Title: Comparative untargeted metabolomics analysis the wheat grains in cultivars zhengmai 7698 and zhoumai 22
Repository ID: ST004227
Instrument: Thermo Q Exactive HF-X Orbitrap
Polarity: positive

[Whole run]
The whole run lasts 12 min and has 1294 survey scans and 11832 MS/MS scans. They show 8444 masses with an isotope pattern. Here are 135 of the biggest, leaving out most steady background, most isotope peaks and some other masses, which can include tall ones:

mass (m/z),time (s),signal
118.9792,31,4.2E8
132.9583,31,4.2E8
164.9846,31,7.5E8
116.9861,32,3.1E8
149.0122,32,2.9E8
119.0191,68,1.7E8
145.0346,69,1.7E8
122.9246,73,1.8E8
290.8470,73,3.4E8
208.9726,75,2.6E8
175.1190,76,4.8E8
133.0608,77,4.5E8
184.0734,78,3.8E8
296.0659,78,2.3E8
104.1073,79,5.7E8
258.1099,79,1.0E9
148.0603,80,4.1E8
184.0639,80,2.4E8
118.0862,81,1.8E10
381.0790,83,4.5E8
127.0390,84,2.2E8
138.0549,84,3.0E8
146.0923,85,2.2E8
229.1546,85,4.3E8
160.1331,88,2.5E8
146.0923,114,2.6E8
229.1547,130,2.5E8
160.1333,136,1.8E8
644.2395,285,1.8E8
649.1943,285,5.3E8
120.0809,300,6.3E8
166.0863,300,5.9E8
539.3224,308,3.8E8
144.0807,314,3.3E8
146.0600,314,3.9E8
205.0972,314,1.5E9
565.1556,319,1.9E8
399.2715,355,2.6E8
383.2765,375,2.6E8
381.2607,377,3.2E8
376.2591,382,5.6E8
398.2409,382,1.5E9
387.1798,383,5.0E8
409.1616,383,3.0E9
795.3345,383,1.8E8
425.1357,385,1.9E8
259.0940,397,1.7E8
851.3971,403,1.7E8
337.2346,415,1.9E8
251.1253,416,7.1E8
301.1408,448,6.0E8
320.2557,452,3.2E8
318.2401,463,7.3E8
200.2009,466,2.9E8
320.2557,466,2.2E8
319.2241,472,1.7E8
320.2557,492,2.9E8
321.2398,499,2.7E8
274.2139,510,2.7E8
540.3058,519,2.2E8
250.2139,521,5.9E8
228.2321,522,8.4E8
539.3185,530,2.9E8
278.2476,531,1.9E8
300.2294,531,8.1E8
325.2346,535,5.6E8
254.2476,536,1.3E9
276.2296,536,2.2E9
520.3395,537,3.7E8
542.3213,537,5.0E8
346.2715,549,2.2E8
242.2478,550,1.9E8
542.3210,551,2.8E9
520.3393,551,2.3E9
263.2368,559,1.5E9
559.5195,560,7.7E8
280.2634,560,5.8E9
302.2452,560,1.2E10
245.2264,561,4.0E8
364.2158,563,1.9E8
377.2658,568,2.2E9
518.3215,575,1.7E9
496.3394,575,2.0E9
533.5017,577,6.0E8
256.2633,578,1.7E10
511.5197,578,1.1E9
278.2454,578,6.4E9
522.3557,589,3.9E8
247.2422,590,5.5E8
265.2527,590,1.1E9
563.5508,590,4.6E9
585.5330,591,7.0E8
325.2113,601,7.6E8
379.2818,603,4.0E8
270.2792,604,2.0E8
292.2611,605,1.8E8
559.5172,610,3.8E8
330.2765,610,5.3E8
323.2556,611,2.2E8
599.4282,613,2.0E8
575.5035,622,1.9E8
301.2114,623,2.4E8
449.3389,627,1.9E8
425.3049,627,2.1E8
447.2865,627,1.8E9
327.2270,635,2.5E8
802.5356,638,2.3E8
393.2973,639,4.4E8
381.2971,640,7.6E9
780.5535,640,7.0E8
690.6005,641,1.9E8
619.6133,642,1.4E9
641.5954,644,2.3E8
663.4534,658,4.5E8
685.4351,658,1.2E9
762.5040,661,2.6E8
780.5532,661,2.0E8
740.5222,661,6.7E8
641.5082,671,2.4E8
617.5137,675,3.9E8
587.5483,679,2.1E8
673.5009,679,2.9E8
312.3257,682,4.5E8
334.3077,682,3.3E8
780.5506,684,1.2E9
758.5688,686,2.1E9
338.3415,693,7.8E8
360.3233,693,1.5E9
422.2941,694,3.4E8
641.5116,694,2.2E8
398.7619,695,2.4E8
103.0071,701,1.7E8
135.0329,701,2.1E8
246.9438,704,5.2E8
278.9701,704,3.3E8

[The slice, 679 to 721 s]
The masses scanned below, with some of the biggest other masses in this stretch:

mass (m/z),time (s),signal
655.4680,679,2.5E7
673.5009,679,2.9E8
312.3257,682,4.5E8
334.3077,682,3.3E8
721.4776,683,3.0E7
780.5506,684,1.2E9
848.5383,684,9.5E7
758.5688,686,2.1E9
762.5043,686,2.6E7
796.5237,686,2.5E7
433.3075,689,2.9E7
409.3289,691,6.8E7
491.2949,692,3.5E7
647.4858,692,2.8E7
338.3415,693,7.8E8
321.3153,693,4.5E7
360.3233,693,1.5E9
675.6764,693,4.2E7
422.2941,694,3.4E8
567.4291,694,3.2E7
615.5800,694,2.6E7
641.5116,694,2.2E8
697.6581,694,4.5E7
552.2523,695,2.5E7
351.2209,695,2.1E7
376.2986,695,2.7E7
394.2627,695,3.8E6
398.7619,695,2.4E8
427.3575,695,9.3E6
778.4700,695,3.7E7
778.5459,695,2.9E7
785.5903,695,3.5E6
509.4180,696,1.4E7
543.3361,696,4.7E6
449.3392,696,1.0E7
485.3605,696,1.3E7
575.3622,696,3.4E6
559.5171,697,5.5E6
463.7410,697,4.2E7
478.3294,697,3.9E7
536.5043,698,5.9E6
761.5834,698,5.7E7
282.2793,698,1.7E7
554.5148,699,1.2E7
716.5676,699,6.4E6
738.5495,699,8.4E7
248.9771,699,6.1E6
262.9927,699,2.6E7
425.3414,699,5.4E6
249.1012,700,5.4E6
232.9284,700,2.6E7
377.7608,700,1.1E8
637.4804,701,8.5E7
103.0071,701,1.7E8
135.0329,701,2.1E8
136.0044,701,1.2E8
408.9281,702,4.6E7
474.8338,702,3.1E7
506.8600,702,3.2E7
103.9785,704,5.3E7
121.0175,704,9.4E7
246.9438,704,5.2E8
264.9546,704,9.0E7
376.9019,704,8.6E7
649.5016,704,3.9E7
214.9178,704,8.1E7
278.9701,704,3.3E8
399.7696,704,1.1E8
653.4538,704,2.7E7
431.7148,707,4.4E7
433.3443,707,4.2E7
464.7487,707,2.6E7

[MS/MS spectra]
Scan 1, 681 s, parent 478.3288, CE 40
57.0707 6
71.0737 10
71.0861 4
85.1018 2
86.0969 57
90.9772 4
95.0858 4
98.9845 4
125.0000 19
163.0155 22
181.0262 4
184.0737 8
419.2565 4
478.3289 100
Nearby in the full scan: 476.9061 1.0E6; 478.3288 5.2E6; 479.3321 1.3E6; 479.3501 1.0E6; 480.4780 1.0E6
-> [M+H-H2O]+ of LPC 16:0, C24H50NO7P. (p = 0.93).
Assigned peaks: 478.3289 C24H49NO6P+ (precursor) | 419.2565 C21H40O6P+ loss of C3H9N | 184.0737 C5H15NO4P+ | 181.0262 C5H10O5P+ | 163.0155 C5H8O4P+ | 125.0000 C2H6O4P+ | 98.9845 H4O4P+ | 95.0858 C7H11+ | 86.0969 C5H12N+ | 85.1018 C6H13+ | 71.0861 C5H11+ | 57.0707 C4H9+

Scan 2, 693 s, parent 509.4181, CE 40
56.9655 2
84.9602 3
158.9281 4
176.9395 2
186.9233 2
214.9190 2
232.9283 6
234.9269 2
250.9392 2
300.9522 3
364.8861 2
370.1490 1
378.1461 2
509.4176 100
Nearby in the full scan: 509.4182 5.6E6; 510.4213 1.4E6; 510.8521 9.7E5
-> No formula scored well. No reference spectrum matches.

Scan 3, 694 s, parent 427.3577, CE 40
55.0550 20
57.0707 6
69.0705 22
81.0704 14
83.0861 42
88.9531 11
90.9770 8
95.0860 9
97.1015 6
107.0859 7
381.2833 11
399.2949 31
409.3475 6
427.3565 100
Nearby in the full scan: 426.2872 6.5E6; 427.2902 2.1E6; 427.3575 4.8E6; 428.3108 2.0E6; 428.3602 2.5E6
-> C29H47O2+; most likely C29H46O2 as [M+H]+. No structure assigned. (p = 0.90). Likely class: Steroids and steroid derivatives.
Assigned peaks: 427.3565 C29H47O2+ (precursor) | 409.3475 C29H45O+ loss of H2O | 107.0859 C8H11+ | 97.1015 C7H13+ | 95.0860 C7H11+ | 83.0861 C6H11+ | 81.0704 C6H9+ | 69.0705 C5H9+ | 57.0707 C4H9+ | 55.0550 C4H7+
Ranked candidates for C29H46O2 [M+H]+: 10% 6-Hydroxystigmasta-4,22-dien-3-one, CCC(C=CC(C)C1CCC2C3CC(O)C4=CC(=O)CCC4(C)C3CCC12C)C(C)C | 10% 7-Oxostigmasterol, CCC(C=CC(C)C1CCC2C3C(=O)C=C4CC(O)CCC4(C)C3CCC12C)C(C)C | 7% CCC(C=CC(C)C1CCC2C3CC(=O)C4CC5OC5CC4(C)C3CCC12C)C(C)C | 4% CCC(C=CC(C)C1CCC2C3CC=C4CC(O)CC(=O)C4(C)C3CCC12C)C(C)C | 69% other

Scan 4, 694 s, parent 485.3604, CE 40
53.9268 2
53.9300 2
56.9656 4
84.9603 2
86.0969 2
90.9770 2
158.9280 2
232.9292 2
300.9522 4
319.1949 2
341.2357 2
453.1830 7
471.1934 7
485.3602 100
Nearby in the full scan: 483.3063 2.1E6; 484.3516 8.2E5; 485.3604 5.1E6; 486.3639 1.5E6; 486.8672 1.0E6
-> By mass alone: 86.0969 C5H12N+. No formula scored well. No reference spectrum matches.

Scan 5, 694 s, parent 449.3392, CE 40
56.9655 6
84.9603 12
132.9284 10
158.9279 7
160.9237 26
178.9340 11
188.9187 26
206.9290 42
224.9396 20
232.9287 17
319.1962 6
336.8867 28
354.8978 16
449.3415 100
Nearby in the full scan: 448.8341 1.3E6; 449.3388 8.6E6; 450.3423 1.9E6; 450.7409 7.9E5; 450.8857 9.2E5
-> No formula scored well. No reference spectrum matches.

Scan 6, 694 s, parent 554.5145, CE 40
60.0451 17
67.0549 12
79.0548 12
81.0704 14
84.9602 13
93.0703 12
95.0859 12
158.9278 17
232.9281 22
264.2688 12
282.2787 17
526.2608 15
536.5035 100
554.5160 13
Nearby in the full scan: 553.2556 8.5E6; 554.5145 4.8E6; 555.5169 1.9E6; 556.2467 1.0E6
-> C34H68NO4+; most likely C34H67NO4 as [M+H]+. No structure assigned. (p = 0.72).
Assigned peaks: 554.5160 C34H68NO4+ (precursor) | 536.5035 C34H66NO3+ loss of H2O | 264.2688 C18H34N+ | 95.0859 C7H11+ | 93.0703 C7H9+ | 81.0704 C6H9+ | 79.0548 C6H7+ | 67.0549 C5H7+ | 60.0451 C2H6NO+

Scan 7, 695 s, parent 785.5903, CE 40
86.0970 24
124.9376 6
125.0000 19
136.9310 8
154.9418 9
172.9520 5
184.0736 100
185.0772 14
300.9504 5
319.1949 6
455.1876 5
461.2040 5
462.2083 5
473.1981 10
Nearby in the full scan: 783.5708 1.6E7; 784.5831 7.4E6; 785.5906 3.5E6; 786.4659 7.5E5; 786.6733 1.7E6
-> Tentatively the lipid PC 36:3 (C44H82NO8P, [M+H]+). The selected precursor is its M+1 isotope peak. (p = 0.69)

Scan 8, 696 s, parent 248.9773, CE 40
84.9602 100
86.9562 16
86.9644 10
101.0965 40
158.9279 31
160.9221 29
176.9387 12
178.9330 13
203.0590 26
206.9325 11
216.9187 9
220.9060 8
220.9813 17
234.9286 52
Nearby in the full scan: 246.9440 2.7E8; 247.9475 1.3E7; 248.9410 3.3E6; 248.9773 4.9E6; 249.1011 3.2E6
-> Likely inorganic or metal-containing ion. (p = 0.80) The spectrum may be mixed.

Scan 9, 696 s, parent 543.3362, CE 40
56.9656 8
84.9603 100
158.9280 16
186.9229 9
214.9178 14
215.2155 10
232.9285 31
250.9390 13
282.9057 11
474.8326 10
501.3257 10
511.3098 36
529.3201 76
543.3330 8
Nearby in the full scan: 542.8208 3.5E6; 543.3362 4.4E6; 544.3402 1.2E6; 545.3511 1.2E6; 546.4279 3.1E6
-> Mass differences fit CH4O to 511.3098, C2H2O to 501.3257. No formula scored well. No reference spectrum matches.

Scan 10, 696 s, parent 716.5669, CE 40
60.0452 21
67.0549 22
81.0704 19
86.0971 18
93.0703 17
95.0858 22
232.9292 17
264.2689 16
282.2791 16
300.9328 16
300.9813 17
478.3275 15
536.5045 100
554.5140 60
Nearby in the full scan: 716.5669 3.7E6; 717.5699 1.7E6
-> [M+H-H2O]+ of HexCer 34:0;O4, C40H79NO10. (p = 0.93).
Assigned peaks: 554.5140 C34H68NO4+ | 536.5045 C34H66NO3+ | 282.2791 C18H36NO+ | 264.2689 C18H34N+ | 95.0858 C7H11+ | 93.0703 C7H9+ | 86.0971 C5H12N+ | 81.0704 C6H9+ | 67.0549 C5H7+ | 60.0452 C2H6NO+

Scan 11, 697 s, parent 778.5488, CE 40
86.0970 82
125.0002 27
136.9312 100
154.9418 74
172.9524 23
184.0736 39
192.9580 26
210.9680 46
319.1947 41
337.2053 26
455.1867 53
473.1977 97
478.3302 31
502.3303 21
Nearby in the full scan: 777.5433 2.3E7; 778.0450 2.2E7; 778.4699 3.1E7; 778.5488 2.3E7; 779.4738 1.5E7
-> By mass alone: 86.0970 C5H12N+. No formula scored well. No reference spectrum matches. The spectrum may be mixed.

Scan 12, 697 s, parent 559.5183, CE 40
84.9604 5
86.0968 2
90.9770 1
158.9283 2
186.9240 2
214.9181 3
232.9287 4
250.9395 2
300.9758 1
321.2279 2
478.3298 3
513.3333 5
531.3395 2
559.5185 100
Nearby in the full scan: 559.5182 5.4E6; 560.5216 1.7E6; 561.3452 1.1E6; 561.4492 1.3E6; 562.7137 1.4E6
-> Likely inorganic or metal-containing ion. This scan alone may not settle the call. (p = 0.78)

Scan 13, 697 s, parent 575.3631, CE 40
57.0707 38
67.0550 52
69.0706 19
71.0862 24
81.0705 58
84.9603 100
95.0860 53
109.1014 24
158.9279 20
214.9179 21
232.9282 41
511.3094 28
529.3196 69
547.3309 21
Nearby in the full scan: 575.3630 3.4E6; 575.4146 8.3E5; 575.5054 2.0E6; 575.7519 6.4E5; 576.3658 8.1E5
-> Tentative composition C26H55O13+. The call may need more than this one scan. The spectrum may be mixed.

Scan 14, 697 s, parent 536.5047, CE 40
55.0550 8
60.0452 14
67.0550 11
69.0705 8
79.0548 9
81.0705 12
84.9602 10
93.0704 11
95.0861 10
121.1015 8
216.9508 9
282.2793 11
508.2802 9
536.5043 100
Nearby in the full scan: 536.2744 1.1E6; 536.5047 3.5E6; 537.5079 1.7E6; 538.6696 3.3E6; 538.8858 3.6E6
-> Comes out with scan 10, whose fragments include this mass, so it may be a piece formed before the scan. Going by this scan only: [M+H]+ of Cer 34:2;O2, C34H65NO3 (rule-based lipid annotation). Sum composition; the individual chains are not resolved.
Assigned peaks: 536.5043 C34H66NO3+ (precursor) | 282.2793 C18H36NO+ | 121.1015 C9H13+ | 95.0861 C7H11+ | 93.0704 C7H9+ | 81.0705 C6H9+ | 79.0548 C6H7+ | 69.0705 C5H9+ | 67.0550 C5H7+ | 60.0452 C2H6NO+ | 55.0550 C4H7+

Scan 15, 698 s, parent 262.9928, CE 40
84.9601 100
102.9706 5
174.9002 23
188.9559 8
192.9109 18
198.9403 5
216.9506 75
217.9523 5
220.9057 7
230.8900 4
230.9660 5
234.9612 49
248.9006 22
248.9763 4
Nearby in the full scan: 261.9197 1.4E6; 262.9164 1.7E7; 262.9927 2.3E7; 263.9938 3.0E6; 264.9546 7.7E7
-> Likely inorganic or metal-containing ion. (p = 0.80)

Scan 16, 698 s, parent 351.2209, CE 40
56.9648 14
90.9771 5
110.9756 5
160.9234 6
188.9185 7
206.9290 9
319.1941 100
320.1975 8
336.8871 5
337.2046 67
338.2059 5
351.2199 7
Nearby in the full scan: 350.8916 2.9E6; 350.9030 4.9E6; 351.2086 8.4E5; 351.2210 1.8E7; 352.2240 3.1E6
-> No formula scored well. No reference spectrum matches.

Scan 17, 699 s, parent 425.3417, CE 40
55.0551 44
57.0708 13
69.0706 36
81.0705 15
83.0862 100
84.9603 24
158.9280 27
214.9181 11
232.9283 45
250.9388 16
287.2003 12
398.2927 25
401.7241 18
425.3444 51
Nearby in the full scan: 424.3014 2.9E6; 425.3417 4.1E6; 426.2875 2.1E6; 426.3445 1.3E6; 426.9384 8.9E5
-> Tentative composition C29H45O2+. (p = 0.84).
Assigned peaks: 425.3444 C29H45O2+ (precursor) | 287.2003 C19H27O2+ | 83.0862 C6H11+ | 81.0705 C6H9+ | 69.0706 C5H9+ | 57.0708 C4H9+ | 55.0551 C4H7+

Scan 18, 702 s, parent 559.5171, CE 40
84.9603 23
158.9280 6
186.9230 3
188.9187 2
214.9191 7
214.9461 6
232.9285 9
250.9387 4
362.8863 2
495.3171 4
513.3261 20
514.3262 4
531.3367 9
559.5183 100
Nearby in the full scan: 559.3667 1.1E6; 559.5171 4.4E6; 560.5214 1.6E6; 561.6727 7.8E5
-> Likely inorganic or metal-containing ion. (p = 0.80)

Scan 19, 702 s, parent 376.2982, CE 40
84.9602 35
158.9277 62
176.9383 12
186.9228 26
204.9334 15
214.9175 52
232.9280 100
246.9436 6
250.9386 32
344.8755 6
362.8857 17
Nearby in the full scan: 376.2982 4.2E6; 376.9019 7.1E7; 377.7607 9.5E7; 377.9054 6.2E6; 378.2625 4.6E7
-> Tentative composition C22H43KNO+. This ion alone may not settle the call. Much of the strong signal is not assigned to this ion. The spectrum may be mixed.

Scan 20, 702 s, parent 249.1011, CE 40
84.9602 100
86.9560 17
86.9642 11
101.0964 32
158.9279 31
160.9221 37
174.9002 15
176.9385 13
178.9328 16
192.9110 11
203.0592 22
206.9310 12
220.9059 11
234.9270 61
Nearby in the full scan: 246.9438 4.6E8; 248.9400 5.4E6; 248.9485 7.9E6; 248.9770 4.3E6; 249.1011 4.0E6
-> Likely inorganic or metal-containing ion. (p = 0.80) The spectrum may be mixed.

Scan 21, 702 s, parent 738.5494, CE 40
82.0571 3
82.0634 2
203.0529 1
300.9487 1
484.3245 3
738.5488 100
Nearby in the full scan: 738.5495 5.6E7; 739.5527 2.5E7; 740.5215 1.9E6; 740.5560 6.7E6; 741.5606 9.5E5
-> Tentative composition C40H77NNaO9+. This scan alone may not settle the call. (p = 0.82).
Assigned peaks: 738.5488 C40H77NNaO9+ (precursor) | 484.3245 C24H47NNaO7+ | 203.0529 C6H12NaO6+ | 82.0634 C3H9NNa+

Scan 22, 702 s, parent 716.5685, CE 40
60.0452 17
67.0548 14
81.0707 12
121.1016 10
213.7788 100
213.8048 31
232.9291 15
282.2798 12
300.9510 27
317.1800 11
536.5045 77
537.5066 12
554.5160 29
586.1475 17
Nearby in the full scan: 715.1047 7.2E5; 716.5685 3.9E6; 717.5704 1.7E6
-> Tentative composition C40H78NO9+. Much of the strong signal is not assigned to this ion.

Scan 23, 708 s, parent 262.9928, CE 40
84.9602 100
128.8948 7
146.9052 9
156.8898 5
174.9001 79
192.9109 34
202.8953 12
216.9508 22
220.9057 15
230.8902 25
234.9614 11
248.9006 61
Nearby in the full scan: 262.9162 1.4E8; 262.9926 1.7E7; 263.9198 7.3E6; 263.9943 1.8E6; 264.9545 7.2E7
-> Likely inorganic or metal-containing ion. (p = 0.80) The spectrum may be mixed.

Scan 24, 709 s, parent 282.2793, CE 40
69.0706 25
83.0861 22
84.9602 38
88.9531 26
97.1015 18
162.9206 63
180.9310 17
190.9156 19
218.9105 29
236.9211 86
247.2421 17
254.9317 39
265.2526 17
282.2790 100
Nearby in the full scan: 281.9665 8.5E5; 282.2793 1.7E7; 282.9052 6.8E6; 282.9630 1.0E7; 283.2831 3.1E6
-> Tentative composition C18H36NO+. Much of the strong signal is not assigned to this ion. The spectrum may be mixed.

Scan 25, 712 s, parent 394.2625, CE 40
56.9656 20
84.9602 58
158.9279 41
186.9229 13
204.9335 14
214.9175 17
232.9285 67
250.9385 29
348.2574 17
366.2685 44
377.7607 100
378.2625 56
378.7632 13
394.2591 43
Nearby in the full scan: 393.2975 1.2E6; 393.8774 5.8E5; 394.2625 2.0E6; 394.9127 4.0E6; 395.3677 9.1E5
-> Mass differences fit CO to 366.2685. No formula scored well. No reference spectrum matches. The spectrum may be mixed.

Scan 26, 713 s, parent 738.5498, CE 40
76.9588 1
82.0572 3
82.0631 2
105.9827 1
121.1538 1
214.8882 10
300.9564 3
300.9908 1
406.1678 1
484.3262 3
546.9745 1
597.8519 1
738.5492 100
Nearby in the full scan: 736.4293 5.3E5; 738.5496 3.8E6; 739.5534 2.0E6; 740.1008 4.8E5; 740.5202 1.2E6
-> Tentative composition C40H77NNaO9+. This scan alone may not settle the call.

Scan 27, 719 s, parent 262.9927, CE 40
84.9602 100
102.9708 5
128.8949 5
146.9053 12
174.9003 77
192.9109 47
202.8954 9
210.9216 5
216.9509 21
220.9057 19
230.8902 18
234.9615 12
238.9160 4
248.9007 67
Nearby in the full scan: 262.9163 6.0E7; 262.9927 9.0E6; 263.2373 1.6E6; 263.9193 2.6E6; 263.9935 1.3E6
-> Likely inorganic or metal-containing ion. (p = 0.80) The spectrum may be mixed.

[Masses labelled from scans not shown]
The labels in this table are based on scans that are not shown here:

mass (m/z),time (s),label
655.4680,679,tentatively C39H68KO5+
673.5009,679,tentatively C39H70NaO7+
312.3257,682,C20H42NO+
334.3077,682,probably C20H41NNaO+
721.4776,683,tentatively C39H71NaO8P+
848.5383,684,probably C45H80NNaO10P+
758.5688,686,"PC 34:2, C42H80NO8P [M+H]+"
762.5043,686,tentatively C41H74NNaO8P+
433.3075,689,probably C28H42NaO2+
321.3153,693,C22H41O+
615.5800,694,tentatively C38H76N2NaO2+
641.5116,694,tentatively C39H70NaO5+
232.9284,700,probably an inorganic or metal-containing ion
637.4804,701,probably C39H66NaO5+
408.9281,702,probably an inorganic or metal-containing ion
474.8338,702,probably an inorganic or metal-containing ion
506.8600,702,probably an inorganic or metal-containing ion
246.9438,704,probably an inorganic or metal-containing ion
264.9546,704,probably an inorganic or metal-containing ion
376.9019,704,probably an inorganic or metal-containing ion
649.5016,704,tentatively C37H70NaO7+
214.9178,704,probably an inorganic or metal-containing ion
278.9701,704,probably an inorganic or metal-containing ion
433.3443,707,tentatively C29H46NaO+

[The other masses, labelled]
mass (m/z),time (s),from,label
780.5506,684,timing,probably [M+Na]+ of the molecule that gives 758.5688 (PC 34:2)
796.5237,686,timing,probably [M+K]+ of the molecule that gives 758.5688 (PC 34:2)
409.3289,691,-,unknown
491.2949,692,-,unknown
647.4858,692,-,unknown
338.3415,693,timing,probably [M+H]+ of the molecule that gives 376.2986 (tentatively C22H43NO)
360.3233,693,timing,probably [M+Na]+ of the molecule that gives 376.2986 (tentatively C22H43NO)
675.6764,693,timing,probably [2M+H]+ of the molecule that gives 376.2986 (tentatively C22H43NO)
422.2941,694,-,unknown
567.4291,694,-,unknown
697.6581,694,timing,probably [2M+Na]+ of the molecule that gives 376.2986 (tentatively C22H43NO)
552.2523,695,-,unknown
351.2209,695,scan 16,unknown
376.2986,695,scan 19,"tentatively C22H43KNO+ (the spectrum may be mixed), which with 338.3415, 360.3233, 675.6764 and 697.6581 fits [M+K]+ of C22H43NO"
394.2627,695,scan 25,unknown
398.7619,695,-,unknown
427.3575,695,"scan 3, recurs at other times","probably C29H46O2 [M+H]+ (perhaps background, or a peak's tail)"
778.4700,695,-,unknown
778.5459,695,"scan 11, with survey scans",probably an isotope peak of 777.5428
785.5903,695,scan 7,perhaps an isotope peak of C44H83NO8P+
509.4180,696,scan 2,unknown
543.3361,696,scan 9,unknown
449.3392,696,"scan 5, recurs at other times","unknown (perhaps background, or a peak's tail)"
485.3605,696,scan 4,unknown
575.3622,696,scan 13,tentatively C26H55O13+ (the spectrum may be mixed)
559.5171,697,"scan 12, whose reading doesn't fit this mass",unknown
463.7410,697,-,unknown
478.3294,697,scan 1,"LPC 16:0, C24H50NO7P [M+H-H2O]+"
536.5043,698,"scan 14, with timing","Cer 34:2;O2, C34H65NO3 [M+H]+, though it may just be an in-source fragment of the molecule that gives 716.5676 (HexCer 34:0;O4)"
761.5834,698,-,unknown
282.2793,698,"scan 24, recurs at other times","tentatively C18H36NO+ (the spectrum may be mixed) (perhaps background, or a peak's tail)"
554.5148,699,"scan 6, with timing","C34H68NO4+, probably an in-source fragment of the molecule that gives 716.5676 (HexCer 34:0;O4)"
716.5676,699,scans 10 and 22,"HexCer 34:0;O4, C40H79NO10 [M+H-H2O]+"
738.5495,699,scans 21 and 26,tentatively C40H77NNaO9+
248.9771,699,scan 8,probably an inorganic or metal-containing ion
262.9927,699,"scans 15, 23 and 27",probably an inorganic or metal-containing ion
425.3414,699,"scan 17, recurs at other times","tentatively C29H45O2+ (perhaps background, or a peak's tail)"
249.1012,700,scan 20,probably an inorganic or metal-containing ion
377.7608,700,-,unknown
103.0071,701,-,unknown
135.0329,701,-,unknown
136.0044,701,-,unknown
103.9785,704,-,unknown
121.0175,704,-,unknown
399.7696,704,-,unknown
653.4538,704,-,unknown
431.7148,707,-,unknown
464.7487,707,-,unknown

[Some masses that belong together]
- At 686 s, 3 masses probably come from one molecule, PC 34:2 (C42H80NO8P): 758.5688 [M+H]+, 780.5506 [M+Na]+ and 796.5237 [M+K]+.
- At 695 s, 5 masses probably come from one molecule, C22H43NO: 376.2986 [M+K]+, 338.3415 [M+H]+, 360.3233 [M+Na]+, 675.6764 [2M+H]+ and 697.6581 [2M+Na]+.
- At 699 s, 2 masses probably come from one molecule, HexCer 34:0;O4 (C40H79NO10): 716.5676 [M+H-H2O]+ and 554.5148 fragment.